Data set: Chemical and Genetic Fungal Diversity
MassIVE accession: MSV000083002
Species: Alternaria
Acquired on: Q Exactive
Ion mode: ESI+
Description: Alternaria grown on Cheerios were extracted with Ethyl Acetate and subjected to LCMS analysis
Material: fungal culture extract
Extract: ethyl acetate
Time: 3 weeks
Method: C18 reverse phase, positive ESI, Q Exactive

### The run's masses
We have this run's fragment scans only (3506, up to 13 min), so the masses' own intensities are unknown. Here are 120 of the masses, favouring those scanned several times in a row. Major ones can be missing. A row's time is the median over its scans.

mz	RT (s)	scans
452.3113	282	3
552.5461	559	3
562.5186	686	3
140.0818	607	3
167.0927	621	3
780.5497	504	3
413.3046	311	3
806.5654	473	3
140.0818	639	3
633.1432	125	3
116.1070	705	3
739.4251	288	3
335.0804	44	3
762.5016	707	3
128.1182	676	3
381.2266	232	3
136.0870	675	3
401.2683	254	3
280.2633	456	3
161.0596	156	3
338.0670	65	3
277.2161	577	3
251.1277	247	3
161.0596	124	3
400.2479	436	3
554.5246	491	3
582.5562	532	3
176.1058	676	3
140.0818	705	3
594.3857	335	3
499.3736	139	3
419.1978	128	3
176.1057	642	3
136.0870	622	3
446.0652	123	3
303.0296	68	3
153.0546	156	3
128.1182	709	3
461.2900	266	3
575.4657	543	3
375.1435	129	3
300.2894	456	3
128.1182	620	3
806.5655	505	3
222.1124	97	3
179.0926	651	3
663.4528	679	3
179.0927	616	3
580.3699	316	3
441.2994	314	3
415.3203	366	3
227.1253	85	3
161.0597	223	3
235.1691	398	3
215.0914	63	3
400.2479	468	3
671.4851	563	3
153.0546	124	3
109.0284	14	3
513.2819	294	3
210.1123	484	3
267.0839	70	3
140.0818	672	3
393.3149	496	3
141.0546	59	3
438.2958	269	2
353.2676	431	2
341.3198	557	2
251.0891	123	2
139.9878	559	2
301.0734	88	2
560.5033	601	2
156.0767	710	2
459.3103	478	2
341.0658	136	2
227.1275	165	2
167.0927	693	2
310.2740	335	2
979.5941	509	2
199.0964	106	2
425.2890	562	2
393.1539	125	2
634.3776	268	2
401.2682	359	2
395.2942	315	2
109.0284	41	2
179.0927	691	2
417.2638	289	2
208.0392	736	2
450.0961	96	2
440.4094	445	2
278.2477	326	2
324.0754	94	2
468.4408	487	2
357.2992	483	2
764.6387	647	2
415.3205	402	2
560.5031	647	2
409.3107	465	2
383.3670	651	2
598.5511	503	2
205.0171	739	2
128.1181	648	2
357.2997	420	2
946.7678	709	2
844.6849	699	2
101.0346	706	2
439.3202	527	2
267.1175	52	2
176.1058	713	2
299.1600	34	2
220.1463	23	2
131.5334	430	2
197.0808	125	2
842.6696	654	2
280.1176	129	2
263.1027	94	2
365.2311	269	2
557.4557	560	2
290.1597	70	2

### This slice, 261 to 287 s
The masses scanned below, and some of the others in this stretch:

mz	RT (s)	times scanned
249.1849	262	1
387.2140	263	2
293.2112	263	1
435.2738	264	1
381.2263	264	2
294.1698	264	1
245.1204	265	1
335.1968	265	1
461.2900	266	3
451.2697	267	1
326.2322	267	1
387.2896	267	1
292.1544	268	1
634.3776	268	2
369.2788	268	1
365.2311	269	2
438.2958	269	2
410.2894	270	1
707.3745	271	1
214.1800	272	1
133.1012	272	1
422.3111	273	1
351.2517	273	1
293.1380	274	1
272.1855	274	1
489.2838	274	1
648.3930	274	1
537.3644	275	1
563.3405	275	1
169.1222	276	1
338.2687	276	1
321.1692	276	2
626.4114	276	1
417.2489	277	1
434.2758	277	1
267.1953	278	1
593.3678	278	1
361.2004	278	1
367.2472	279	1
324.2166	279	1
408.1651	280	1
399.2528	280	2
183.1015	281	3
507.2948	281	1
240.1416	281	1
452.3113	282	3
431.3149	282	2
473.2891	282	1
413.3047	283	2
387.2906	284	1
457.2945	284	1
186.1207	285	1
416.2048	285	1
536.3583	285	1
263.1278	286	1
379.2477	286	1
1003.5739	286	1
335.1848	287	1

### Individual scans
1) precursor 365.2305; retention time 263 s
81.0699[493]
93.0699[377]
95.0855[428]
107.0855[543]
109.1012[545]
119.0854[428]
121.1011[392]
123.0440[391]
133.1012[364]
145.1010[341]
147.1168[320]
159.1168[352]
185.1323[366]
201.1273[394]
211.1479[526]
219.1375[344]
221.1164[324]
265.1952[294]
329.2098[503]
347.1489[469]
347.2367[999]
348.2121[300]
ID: Likely formula C21H32O5 ([M+H]+, ion C21H33O5+). This scan alone may not settle the call. Confidence 0.75.
Peak assignments:
- m/z 81.0699 C6H9+
- m/z 93.0699 C7H9+
- m/z 95.0855 C7H11+
- m/z 107.0855 C8H11+
- m/z 109.1012 C8H13+
- m/z 119.0854 C9H11+
- m/z 123.0440 C7H7O2+
- m/z 133.1012 C10H13+
- m/z 145.1010 C11H13+
- m/z 147.1168 C11H15+
- m/z 159.1168 C12H15+
- m/z 185.1323 C14H17+
- m/z 201.1273 C14H17O+
- m/z 219.1375 C14H19O2+
- m/z 221.1164 C13H17O3+
- m/z 265.1952 C20H25+
- m/z 329.2098 C21H29O3+ (2 H2O lost)

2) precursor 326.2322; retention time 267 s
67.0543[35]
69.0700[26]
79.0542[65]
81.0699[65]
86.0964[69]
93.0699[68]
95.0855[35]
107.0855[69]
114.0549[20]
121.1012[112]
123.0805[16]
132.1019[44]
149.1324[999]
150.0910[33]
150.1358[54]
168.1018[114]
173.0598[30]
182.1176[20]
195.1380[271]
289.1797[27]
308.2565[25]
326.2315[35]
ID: Likely formula C18H31NO4 ([M+H]+, ion C18H32NO4+). Confidence 0.86.
Candidates for C18H31NO4 [M+H]+, with the chance of each:
- N-<9,10-dihydrojasmonoyl>-(S)-isoleucine, CCCCCC1C(=O)CCC1CC(=O)NC(C(=O)O)C(C)CC (0.19)
- other (0.81)
Peak assignments:
- m/z 79.0542 C6H7+
- m/z 81.0699 C6H9+
- m/z 86.0964 C5H12N+
- m/z 93.0699 C7H9+
- m/z 107.0855 C8H11+
- m/z 132.1019 C6H14NO2+
- m/z 149.1324 C11H17+
- m/z 168.1018 C9H14NO2+
- m/z 195.1380 C12H19O2+
- m/z 326.2315 precursor

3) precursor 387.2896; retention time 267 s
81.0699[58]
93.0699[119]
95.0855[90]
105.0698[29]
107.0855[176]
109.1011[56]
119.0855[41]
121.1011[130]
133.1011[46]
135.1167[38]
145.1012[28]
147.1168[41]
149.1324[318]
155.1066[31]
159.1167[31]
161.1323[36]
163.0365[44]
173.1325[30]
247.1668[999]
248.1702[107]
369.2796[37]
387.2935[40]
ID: Best ion formula, uncertain: C25H39O3+. This scan alone may not settle the call.

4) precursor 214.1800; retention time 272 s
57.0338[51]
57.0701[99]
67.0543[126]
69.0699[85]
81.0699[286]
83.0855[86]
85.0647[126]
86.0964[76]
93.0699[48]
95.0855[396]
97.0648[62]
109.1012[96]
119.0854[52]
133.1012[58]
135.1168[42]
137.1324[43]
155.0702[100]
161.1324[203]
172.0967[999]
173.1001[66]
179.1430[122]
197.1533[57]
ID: Ion formula C12H24NO2+; adduct and structure open. Confidence 0.99.
Peak assignments:
- m/z 57.0338 C3H5O+
- m/z 57.0701 C4H9+
- m/z 67.0543 C5H7+
- m/z 69.0699 C5H9+
- m/z 81.0699 C6H9+
- m/z 83.0855 C6H11+
- m/z 85.0647 C5H9O+
- m/z 93.0699 C7H9+
- m/z 95.0855 C7H11+
- m/z 97.0648 C6H9O+
- m/z 109.1012 C8H13+
- m/z 119.0854 C9H11+
- m/z 133.1012 C10H13+
- m/z 135.1168 C10H15+
- m/z 137.1324 C10H17+ (C2H7NO2 lost)
- m/z 161.1324 C12H17+ (2 H2O + NH3 lost)
- m/z 179.1430 C12H19O+ (H2O + NH3 lost)
- m/z 197.1533 C12H21O2+ (NH3 lost)

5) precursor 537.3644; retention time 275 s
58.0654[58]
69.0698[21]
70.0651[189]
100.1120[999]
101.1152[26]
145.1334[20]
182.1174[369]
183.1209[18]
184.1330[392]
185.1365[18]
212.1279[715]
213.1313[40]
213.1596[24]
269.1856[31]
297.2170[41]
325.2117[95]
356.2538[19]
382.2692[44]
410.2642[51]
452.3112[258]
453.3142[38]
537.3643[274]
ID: Likely formula C28H48N4O6 ([M+H]+, ion C28H49N4O6+). Confidence 0.93. Likely class: Peptidomimetics.
Peak assignments:
- m/z 58.0654 C3H8N+
- m/z 70.0651 C4H8N+
- m/z 100.1120 C6H14N+
- m/z 182.1174 C10H16NO2+
- m/z 184.1330 C10H18NO2+
- m/z 212.1279 C11H18NO3+
- m/z 297.2170 C16H29N2O3+
- m/z 325.2117 C17H29N2O4+
- m/z 382.2692 C20H36N3O4+
- m/z 410.2642 C21H36N3O5+
- m/z 452.3112 C24H42N3O5+ (C4H7NO lost)
- m/z 537.3643 precursor

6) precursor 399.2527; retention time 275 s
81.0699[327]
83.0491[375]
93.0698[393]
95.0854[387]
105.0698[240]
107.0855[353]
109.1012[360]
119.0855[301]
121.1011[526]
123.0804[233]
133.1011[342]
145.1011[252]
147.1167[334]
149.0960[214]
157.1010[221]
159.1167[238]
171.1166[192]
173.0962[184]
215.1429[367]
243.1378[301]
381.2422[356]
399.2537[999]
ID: Ion formula C25H35O4+; adduct and structure open. Confidence 1.00.
Peak assignments:
- m/z 81.0699 C6H9+
- m/z 83.0491 C5H7O+
- m/z 93.0698 C7H9+
- m/z 95.0854 C7H11+
- m/z 105.0698 C8H9+
- m/z 107.0855 C8H11+
- m/z 109.1012 C8H13+
- m/z 119.0855 C9H11+
- m/z 123.0804 C8H11O+
- m/z 133.1011 C10H13+
- m/z 145.1011 C11H13+
- m/z 147.1167 C11H15+
- m/z 149.0960 C10H13O+
- m/z 157.1010 C12H13+
- m/z 159.1167 C12H15+
- m/z 171.1166 C13H15+
- m/z 173.0962 C12H13O+
- m/z 215.1429 C15H19O+
- m/z 243.1378 C16H19O2+
- m/z 381.2422 C25H33O3+ (H2O lost)
- m/z 399.2537 precursor

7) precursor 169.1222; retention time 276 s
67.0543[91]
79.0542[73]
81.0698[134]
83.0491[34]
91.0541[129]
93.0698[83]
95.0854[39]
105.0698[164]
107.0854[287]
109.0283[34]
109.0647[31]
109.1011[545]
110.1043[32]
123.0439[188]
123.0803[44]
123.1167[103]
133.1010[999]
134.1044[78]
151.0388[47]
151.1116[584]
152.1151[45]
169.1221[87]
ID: Ion formula C10H17O2+; adduct and structure open. Confidence 1.00. Likely class: Lactones.
Peak assignments:
- m/z 67.0543 C5H7+
- m/z 79.0542 C6H7+ (C4H10O2 lost)
- m/z 81.0698 C6H9+ (C4H8O2 lost)
- m/z 91.0541 C7H7+
- m/z 93.0698 C7H9+ (C3H8O2 lost)
- m/z 105.0698 C8H9+
- m/z 107.0854 C8H11+ (C2H6O2 lost)
- m/z 109.1011 C8H13+ (C2H4O2 lost)
- m/z 123.0803 C8H11O+ (C2H6O lost)
- m/z 123.1167 C9H15+ (CH2O2 lost)
- m/z 133.1010 C10H13+ (2 H2O lost)
- m/z 151.1116 C10H15O+ (H2O lost)
- m/z 169.1221 precursor

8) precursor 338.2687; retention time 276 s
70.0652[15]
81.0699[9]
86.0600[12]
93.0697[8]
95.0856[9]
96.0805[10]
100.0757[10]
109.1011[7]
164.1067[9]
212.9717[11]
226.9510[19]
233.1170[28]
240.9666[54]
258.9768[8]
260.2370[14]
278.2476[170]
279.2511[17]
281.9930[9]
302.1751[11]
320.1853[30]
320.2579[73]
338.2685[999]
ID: Ion formula C20H36NO3+; adduct and structure open. Confidence 0.99.
Peak assignments:
- m/z 70.0652 C4H8N+
- m/z 81.0699 C6H9+
- m/z 86.0600 C4H8NO+
- m/z 93.0697 C7H9+
- m/z 95.0856 C7H11+
- m/z 96.0805 C6H10N+
- m/z 100.0757 C5H10NO+
- m/z 109.1011 C8H13+
- m/z 164.1067 C10H14NO+
- m/z 260.2370 C18H30N+ (C2H6O3 lost)
- m/z 278.2476 C18H32NO+ (C2H4O2 lost)
- m/z 320.2579 C20H34NO2+ (H2O lost)
- m/z 338.2685 precursor

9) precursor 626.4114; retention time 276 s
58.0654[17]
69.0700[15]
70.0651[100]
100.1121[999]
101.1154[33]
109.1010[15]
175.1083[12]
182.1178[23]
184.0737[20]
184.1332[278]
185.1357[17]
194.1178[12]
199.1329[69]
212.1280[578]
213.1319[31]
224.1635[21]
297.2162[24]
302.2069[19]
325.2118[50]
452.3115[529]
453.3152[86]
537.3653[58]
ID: Likely formula C31H55N5O8 ([M+H]+, ion C31H56N5O8+). Confidence 0.94.
Peak assignments:
- m/z 70.0651 C4H8N+
- m/z 100.1121 C6H14N+
- m/z 184.1332 C10H18NO2+
- m/z 199.1329 C11H19O3+
- m/z 212.1280 C11H18NO3+
- m/z 325.2118 C17H29N2O4+
- m/z 452.3115 C24H42N3O5+
- m/z 537.3653 C28H49N4O6+ (C3H7NO2 lost)

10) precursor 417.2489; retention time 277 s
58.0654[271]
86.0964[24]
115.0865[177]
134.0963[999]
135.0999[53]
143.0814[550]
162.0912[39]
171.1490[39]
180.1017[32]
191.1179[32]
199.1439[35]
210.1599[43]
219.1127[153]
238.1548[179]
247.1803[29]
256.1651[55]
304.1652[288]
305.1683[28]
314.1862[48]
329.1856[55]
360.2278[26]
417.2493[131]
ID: Likely formula C22H32N4O4 ([M+H]+, ion C22H33N4O4+). Confidence 1.00. Likely class: Carboxylic acids and derivatives.
Candidates for C22H32N4O4 [M+H]+, with the chance of each:
- CC(C)CC1N=C(O)C(C)N(C)C(=O)CN=C(O)C(Cc2ccccc2)N(C)C1=O (0.14)
- CC(C)CC1NC(=O)C(Cc2ccccc2)N(C)C(=O)CNC(=O)C(C)N(C)C1=O (in silico) (0.03)
- other (0.83)
Peak assignments:
- m/z 58.0654 C3H8N+
- m/z 115.0865 C5H11N2O+
- m/z 134.0963 C9H12N+
- m/z 143.0814 C6H11N2O2+
- m/z 210.1599 C11H20N3O+
- m/z 219.1127 C12H15N2O2+
- m/z 238.1548 C12H20N3O2+
- m/z 256.1651 C12H22N3O3+
- m/z 304.1652 C16H22N3O3+
- m/z 314.1862 C18H24N3O2+
- m/z 329.1856 C19H25N2O3+ (C3H8N2O lost)
- m/z 417.2493 precursor

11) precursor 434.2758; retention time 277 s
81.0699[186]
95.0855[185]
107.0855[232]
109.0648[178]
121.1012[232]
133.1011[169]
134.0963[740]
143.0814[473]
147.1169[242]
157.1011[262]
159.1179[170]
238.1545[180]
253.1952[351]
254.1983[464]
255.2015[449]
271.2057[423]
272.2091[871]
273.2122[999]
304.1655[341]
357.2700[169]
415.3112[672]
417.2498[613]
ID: Elutes with scan 10, and the two masses fit one molecule, C22H32N4O4, as [M+H]+ there and [M+NH4]+ here. That would make the ion C22H36N5O4+.
Peak assignments:
- m/z 81.0699 C6H9+
- m/z 95.0855 C7H11+
- m/z 107.0855 C8H11+
- m/z 109.0648 C7H9O+
- m/z 133.1011 C10H13+
- m/z 134.0963 C9H12N+
- m/z 143.0814 C6H11N2O2+
- m/z 147.1169 C11H15+
- m/z 157.1011 C12H13+
- m/z 238.1545 C12H20N3O2+
- m/z 253.1952 C19H25+
- m/z 254.1983 C12H24N5O+
- m/z 271.2057 C19H27O+
- m/z 304.1655 C16H22N3O3+
- m/z 417.2498 C22H33N4O4+ (NH3 lost)

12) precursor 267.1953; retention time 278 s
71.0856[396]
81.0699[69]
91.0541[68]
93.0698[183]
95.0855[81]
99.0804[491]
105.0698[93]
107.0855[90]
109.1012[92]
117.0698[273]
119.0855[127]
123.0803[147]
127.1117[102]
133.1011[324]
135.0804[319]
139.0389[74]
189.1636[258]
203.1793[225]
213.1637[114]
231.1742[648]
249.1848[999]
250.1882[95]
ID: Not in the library, but it fragments like FA 18:2;O offset by -30.0470 = -C2H6. (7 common, 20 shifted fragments) Formula C16H26O3, [M+H]+. The scaffold is a hypothesis.
Peak assignments:
- m/z 81.0699 C6H9+
- m/z 91.0541 C7H7+
- m/z 93.0698 C7H9+
- m/z 95.0855 C7H11+
- m/z 99.0804 C6H11O+
- m/z 105.0698 C8H9+
- m/z 107.0855 C8H11+
- m/z 109.1012 C8H13+
- m/z 117.0698 C9H9+
- m/z 119.0855 C9H11+
- m/z 123.0803 C8H11O+
- m/z 127.1117 C8H15O+
- m/z 133.1011 C10H13+
- m/z 135.0804 C9H11O+
- m/z 203.1793 C15H23+ (CH2O2 + H2O lost)
- m/z 213.1637 C16H21+ (3 H2O lost)
- m/z 231.1742 C16H23O+ (2 H2O lost)
- m/z 249.1848 C16H25O2+ (H2O lost)

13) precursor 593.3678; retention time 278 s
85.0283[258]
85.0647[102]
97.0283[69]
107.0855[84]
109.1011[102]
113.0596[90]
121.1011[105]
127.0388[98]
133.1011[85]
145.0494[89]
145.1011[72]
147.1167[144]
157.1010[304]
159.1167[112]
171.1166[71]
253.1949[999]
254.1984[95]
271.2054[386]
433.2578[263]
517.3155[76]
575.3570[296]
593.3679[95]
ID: Ion formula C33H53O9+; adduct and structure open. Confidence 1.00. Likely class: Steroids and steroid derivatives.
Peak assignments:
- m/z 85.0283 C4H5O2+
- m/z 85.0647 C5H9O+
- m/z 97.0283 C5H5O2+
- m/z 107.0855 C8H11+
- m/z 109.1011 C8H13+
- m/z 113.0596 C6H9O2+
- m/z 127.0388 C6H7O3+
- m/z 133.1011 C10H13+
- m/z 145.0494 C6H9O4+
- m/z 145.1011 C11H13+
- m/z 147.1167 C11H15+
- m/z 157.1010 C12H13+
- m/z 159.1167 C12H15+
- m/z 171.1166 C13H15+
- m/z 253.1949 C19H25+
- m/z 271.2054 C19H27O+
- m/z 433.2578 C25H37O6+
- m/z 517.3155 C30H45O7+ (C3H8O2 lost)
- m/z 575.3570 C33H51O8+ (H2O lost)
- m/z 593.3679 precursor

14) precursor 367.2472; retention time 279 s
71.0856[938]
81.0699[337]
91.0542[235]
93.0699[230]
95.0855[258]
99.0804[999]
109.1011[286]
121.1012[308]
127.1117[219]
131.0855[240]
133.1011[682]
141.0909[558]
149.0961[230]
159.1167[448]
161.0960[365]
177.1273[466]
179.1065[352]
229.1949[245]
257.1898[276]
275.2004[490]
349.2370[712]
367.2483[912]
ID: Ion formula C21H35O5+; adduct and structure open. Confidence 1.00.
Peak assignments:
- m/z 71.0856 C5H11+
- m/z 81.0699 C6H9+
- m/z 91.0542 C7H7+
- m/z 93.0699 C7H9+
- m/z 95.0855 C7H11+
- m/z 99.0804 C6H11O+
- m/z 109.1011 C8H13+
- m/z 127.1117 C8H15O+
- m/z 131.0855 C10H11+
- m/z 133.1011 C10H13+
- m/z 141.0909 C8H13O2+
- m/z 149.0961 C10H13O+
- m/z 159.1167 C12H15+
- m/z 161.0960 C11H13O+
- m/z 177.1273 C12H17O+
- m/z 179.1065 C11H15O2+
- m/z 229.1949 C17H25+
- m/z 257.1898 C18H25O+
- m/z 275.2004 C18H27O2+ (C3H8O3 lost)
- m/z 349.2370 C21H33O4+ (H2O lost)
- m/z 367.2483 precursor

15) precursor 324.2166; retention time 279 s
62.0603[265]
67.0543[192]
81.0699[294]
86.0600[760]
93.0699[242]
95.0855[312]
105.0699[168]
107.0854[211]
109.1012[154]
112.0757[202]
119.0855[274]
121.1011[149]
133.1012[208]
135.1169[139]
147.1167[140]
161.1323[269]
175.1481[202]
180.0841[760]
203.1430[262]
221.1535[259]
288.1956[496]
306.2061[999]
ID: Ion formula C18H30NO4+; adduct and structure open. Confidence 0.99.
Peak assignments:
- m/z 62.0603 C2H8NO+
- m/z 67.0543 C5H7+
- m/z 81.0699 C6H9+
- m/z 86.0600 C4H8NO+
- m/z 93.0699 C7H9+
- m/z 95.0855 C7H11+
- m/z 105.0699 C8H9+
- m/z 107.0854 C8H11+
- m/z 109.1012 C8H13+
- m/z 112.0757 C6H10NO+
- m/z 119.0855 C9H11+
- m/z 133.1012 C10H13+
- m/z 135.1169 C10H15+
- m/z 147.1167 C11H15+
- m/z 161.1323 C12H17+
- m/z 175.1481 C13H19+
- m/z 203.1430 C14H19O+
- m/z 221.1535 C14H21O2+
- m/z 288.1956 C18H26NO2+ (2 H2O lost)
- m/z 306.2061 C18H28NO3+ (H2O lost)

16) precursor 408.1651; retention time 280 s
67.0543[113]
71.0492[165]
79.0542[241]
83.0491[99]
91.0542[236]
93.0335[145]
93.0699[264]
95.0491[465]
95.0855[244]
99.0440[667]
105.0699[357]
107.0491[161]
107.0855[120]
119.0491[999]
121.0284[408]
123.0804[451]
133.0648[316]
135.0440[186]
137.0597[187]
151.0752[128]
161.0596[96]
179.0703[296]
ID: Likely formula C20H22O8 ([M+NH4]+, ion C20H26NO8+). Confidence 0.97.
Peak assignments:
- m/z 67.0543 C5H7+
- m/z 71.0492 C4H7O+
- m/z 79.0542 C6H7+
- m/z 83.0491 C5H7O+
- m/z 91.0542 C7H7+
- m/z 93.0335 C6H5O+
- m/z 93.0699 C7H9+
- m/z 95.0491 C6H7O+
- m/z 95.0855 C7H11+
- m/z 99.0440 C5H7O2+
- m/z 105.0699 C8H9+
- m/z 107.0491 C7H7O+
- m/z 107.0855 C8H11+
- m/z 119.0491 C8H7O+
- m/z 121.0284 C7H5O2+
- m/z 123.0804 C8H11O+
- m/z 133.0648 C9H9O+
- m/z 135.0440 C8H7O2+
- m/z 137.0597 C8H9O2+
- m/z 151.0752 C9H11O2+
- m/z 161.0596 C10H9O2+
- m/z 179.0703 C10H11O3+

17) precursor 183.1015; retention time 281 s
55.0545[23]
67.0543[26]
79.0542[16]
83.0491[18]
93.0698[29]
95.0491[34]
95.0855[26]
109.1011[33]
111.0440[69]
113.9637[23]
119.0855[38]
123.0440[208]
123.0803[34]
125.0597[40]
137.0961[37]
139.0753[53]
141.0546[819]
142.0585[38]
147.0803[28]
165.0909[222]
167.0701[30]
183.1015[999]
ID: Level 3: related to the [M+H]+ ion of 2-Methyl-5-(prop-1-en-2-yl)cyclohex-3-enone, C=C(C)C1C=CC(C)C(=O)C1, with +O2 (+31.9898 Da). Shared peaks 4, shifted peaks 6. So [M+H]+ of C10H14O3. The formula is firmer than the structure.
Peak assignments:
- m/z 93.0698 C7H9+ (C3H6O3 lost)
- m/z 95.0491 C6H7O+ (C4H8O2 lost)
- m/z 95.0855 C7H11+ (C3H4O3 lost)
- m/z 109.1011 C8H13+ (C2H2O3 lost)
- m/z 123.0440 C7H7O2+ (C3H8O lost)
- m/z 123.0803 C8H11O+ (C2H4O2 lost)
- m/z 125.0597 C7H9O2+ (C3H6O lost)
- m/z 139.0753 C8H11O2+ (C2H4O lost)
- m/z 141.0546 C7H9O3+ (C3H6 lost)
- m/z 165.0909 C10H13O2+ (H2O lost)
- m/z 183.1015 precursor

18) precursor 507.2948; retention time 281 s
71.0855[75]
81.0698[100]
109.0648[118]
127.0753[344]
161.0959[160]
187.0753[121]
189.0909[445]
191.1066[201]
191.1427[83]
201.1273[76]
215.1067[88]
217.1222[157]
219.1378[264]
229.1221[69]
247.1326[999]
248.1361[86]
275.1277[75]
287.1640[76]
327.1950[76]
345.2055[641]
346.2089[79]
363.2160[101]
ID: Ion formula C28H43O8+; adduct and structure open. Confidence 0.94.
Peak assignments:
- m/z 71.0855 C5H11+
- m/z 81.0698 C6H9+
- m/z 109.0648 C7H9O+
- m/z 127.0753 C7H11O2+
- m/z 161.0959 C11H13O+
- m/z 187.0753 C12H11O2+
- m/z 189.0909 C12H13O2+
- m/z 191.1066 C12H15O2+
- m/z 191.1427 C13H19O+
- m/z 201.1273 C14H17O+
- m/z 215.1067 C14H15O2+
- m/z 217.1222 C14H17O2+
- m/z 219.1378 C14H19O2+
- m/z 229.1221 C15H17O2+
- m/z 247.1326 C15H19O3+
- m/z 275.1277 C16H19O4+
- m/z 287.1640 C18H23O3+
- m/z 327.1950 C21H27O3+
- m/z 345.2055 C21H29O4+
- m/z 363.2160 C21H31O5+

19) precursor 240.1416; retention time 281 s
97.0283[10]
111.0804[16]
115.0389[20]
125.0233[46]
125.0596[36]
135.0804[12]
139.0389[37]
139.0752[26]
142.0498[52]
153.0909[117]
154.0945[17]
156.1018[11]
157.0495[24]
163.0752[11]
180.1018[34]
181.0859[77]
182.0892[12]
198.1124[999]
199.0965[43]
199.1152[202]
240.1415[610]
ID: Best ion formula, uncertain: C12H19N2O3+. What was isolated is the M+1 isotope of that ion. Confidence 0.78.

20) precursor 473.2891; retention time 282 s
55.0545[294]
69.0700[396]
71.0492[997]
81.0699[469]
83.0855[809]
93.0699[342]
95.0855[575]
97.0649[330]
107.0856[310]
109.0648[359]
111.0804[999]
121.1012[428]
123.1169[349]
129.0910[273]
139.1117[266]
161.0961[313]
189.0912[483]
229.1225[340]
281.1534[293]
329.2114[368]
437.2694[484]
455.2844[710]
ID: Ion formula C28H41O6+; adduct and structure open. Confidence 0.95.
Peak assignments:
- m/z 55.0545 C4H7+
- m/z 69.0700 C5H9+
- m/z 71.0492 C4H7O+
- m/z 81.0699 C6H9+
- m/z 83.0855 C6H11+
- m/z 93.0699 C7H9+
- m/z 95.0855 C7H11+
- m/z 97.0649 C6H9O+
- m/z 107.0856 C8H11+
- m/z 109.0648 C7H9O+
- m/z 111.0804 C7H11O+
- m/z 123.1169 C9H15+
- m/z 129.0910 C7H13O2+
- m/z 139.1117 C9H15O+
- m/z 161.0961 C11H13O+
- m/z 189.0912 C12H13O2+
- m/z 229.1225 C15H17O2+
- m/z 281.1534 C19H21O2+
- m/z 329.2114 C21H29O3+
- m/z 437.2694 C28H37O4+ (2 H2O lost)

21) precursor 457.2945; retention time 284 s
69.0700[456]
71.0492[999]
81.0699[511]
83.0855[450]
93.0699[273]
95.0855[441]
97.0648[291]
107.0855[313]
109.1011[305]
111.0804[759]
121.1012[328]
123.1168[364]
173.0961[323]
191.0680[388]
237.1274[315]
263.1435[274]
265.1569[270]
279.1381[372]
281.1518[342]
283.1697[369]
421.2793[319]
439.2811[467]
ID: Ion formula C28H41O5+; adduct and structure open. Confidence 0.99.
Peak assignments:
- m/z 69.0700 C5H9+
- m/z 71.0492 C4H7O+
- m/z 81.0699 C6H9+
- m/z 83.0855 C6H11+
- m/z 93.0699 C7H9+
- m/z 95.0855 C7H11+
- m/z 97.0648 C6H9O+
- m/z 107.0855 C8H11+
- m/z 109.1011 C8H13+
- m/z 111.0804 C7H11O+
- m/z 123.1168 C9H15+
- m/z 173.0961 C12H13O+
- m/z 237.1274 C17H17O+
- m/z 283.1697 C19H23O2+

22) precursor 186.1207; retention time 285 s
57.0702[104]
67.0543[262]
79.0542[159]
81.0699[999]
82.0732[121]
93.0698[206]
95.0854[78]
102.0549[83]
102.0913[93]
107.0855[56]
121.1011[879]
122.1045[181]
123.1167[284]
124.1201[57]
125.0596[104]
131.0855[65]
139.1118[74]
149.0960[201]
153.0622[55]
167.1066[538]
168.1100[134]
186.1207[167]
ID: Likely formula C10H16O3 ([M+H]+, ion C10H17O3+). What was isolated is the M+1 isotope of that ion. Confidence 0.88.

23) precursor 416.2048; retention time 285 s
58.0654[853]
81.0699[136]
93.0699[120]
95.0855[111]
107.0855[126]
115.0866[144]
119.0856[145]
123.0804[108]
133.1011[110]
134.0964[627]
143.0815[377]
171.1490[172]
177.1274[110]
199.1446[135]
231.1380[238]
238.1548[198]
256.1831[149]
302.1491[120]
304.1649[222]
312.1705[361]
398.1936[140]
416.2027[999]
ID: Neutral losses: H2O to 398.1936. Fragments with one fitting formula: 171.1490 C9H19N2O+, 143.0815 C6H11N2O2+, 134.0964 C9H12N+, 133.1011 C10H13+, 123.0804 C8H11O+, 119.0856 C9H11+, 115.0866 C5H11N2O+, 107.0855 C8H11+, 95.0855 C7H11+, 93.0699 C7H9+, 81.0699 C6H9+, 58.0654 C3H8N+.

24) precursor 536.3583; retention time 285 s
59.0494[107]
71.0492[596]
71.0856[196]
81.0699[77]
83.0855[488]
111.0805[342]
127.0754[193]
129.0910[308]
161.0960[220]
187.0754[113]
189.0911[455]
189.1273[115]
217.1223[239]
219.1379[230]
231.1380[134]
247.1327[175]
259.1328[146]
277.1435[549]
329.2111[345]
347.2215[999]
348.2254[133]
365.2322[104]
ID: Best ion formula, uncertain: C30H50NO7+. Confidence 0.56.
Peak assignments:
- m/z 59.0494 C3H7O+
- m/z 71.0492 C4H7O+
- m/z 71.0856 C5H11+
- m/z 81.0699 C6H9+
- m/z 83.0855 C6H11+
- m/z 111.0805 C7H11O+
- m/z 127.0754 C7H11O2+
- m/z 129.0910 C7H13O2+
- m/z 161.0960 C11H13O+
- m/z 187.0754 C12H11O2+
- m/z 189.0911 C12H13O2+
- m/z 189.1273 C13H17O+
- m/z 217.1223 C14H17O2+
- m/z 219.1379 C14H19O2+
- m/z 231.1380 C15H19O2+
- m/z 247.1327 C15H19O3+
- m/z 259.1328 C16H19O3+
- m/z 277.1435 C16H21O4+
- m/z 329.2111 C21H29O3+
- m/z 347.2215 C21H31O4+
- m/z 365.2322 C21H33O5+

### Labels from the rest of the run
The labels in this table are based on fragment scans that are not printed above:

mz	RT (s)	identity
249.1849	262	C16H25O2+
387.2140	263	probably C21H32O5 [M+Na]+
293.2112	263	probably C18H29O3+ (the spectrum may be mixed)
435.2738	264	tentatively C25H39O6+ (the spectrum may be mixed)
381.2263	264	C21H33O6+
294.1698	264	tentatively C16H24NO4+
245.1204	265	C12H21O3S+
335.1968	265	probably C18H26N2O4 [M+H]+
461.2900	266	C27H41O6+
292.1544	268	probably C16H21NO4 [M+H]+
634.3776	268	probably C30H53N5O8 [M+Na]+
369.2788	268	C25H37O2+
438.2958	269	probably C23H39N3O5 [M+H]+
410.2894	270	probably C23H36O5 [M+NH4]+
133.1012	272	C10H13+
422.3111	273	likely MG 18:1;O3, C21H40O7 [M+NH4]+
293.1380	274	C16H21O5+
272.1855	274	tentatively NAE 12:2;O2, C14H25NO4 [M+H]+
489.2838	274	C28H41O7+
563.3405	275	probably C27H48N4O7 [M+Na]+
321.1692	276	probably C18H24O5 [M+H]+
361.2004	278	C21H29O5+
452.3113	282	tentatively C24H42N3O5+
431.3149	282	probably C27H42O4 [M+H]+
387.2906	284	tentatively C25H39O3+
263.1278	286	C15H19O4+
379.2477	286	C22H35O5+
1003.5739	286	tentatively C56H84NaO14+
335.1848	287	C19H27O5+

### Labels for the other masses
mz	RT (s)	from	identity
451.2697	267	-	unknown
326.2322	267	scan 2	probably C18H31NO4 [M+H]+
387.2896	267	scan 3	tentatively C25H39O3+
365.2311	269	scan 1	probably C21H32O5 [M+H]+
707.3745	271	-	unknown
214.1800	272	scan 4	C12H24NO2+
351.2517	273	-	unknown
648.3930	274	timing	probably [M+Na]+ of the molecule that gives 626.4114 (C31H55N5O8)
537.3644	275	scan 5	probably C28H48N4O6 [M+H]+
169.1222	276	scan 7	C10H17O2+
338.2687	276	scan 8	C20H36NO3+
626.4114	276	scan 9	probably C31H55N5O8 [M+H]+
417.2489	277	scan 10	probably C22H32N4O4 [M+H]+
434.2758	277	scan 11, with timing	probably [M+NH4]+ of the molecule that gives 417.2489 (C22H32N4O4)
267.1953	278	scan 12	probably C16H26O3 [M+H]+
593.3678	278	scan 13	C33H53O9+
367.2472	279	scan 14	C21H35O5+
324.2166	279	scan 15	C18H30NO4+
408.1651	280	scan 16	probably C20H22O8 [M+NH4]+
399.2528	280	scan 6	C25H35O4+
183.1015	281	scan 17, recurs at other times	probably C10H14O3 [M+H]+ (perhaps background, or a peak's tail)
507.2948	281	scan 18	C28H43O8+
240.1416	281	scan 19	perhaps an isotope peak of C12H19N2O3+
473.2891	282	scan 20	C28H41O6+
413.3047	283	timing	probably [M+H-H2O]+ of the molecule that gives 431.3149 (C27H42O4)
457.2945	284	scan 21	C28H41O5+
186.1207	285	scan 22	perhaps an isotope peak of C10H17O3+
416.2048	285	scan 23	unknown
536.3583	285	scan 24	tentatively C30H50NO7+

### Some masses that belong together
- At 276 s, 2 masses probably come from one molecule, C31H55N5O8: 626.4114 [M+H]+ and 648.3930 [M+Na]+.
- At 277 s, 2 masses probably come from one molecule, C22H32N4O4: 417.2489 [M+H]+ and 434.2758 [M+NH4]+.
- At 282 s, 2 masses probably come from one molecule, C27H42O4: 431.3149 [M+H]+ and 413.3047 [M+H-H2O]+.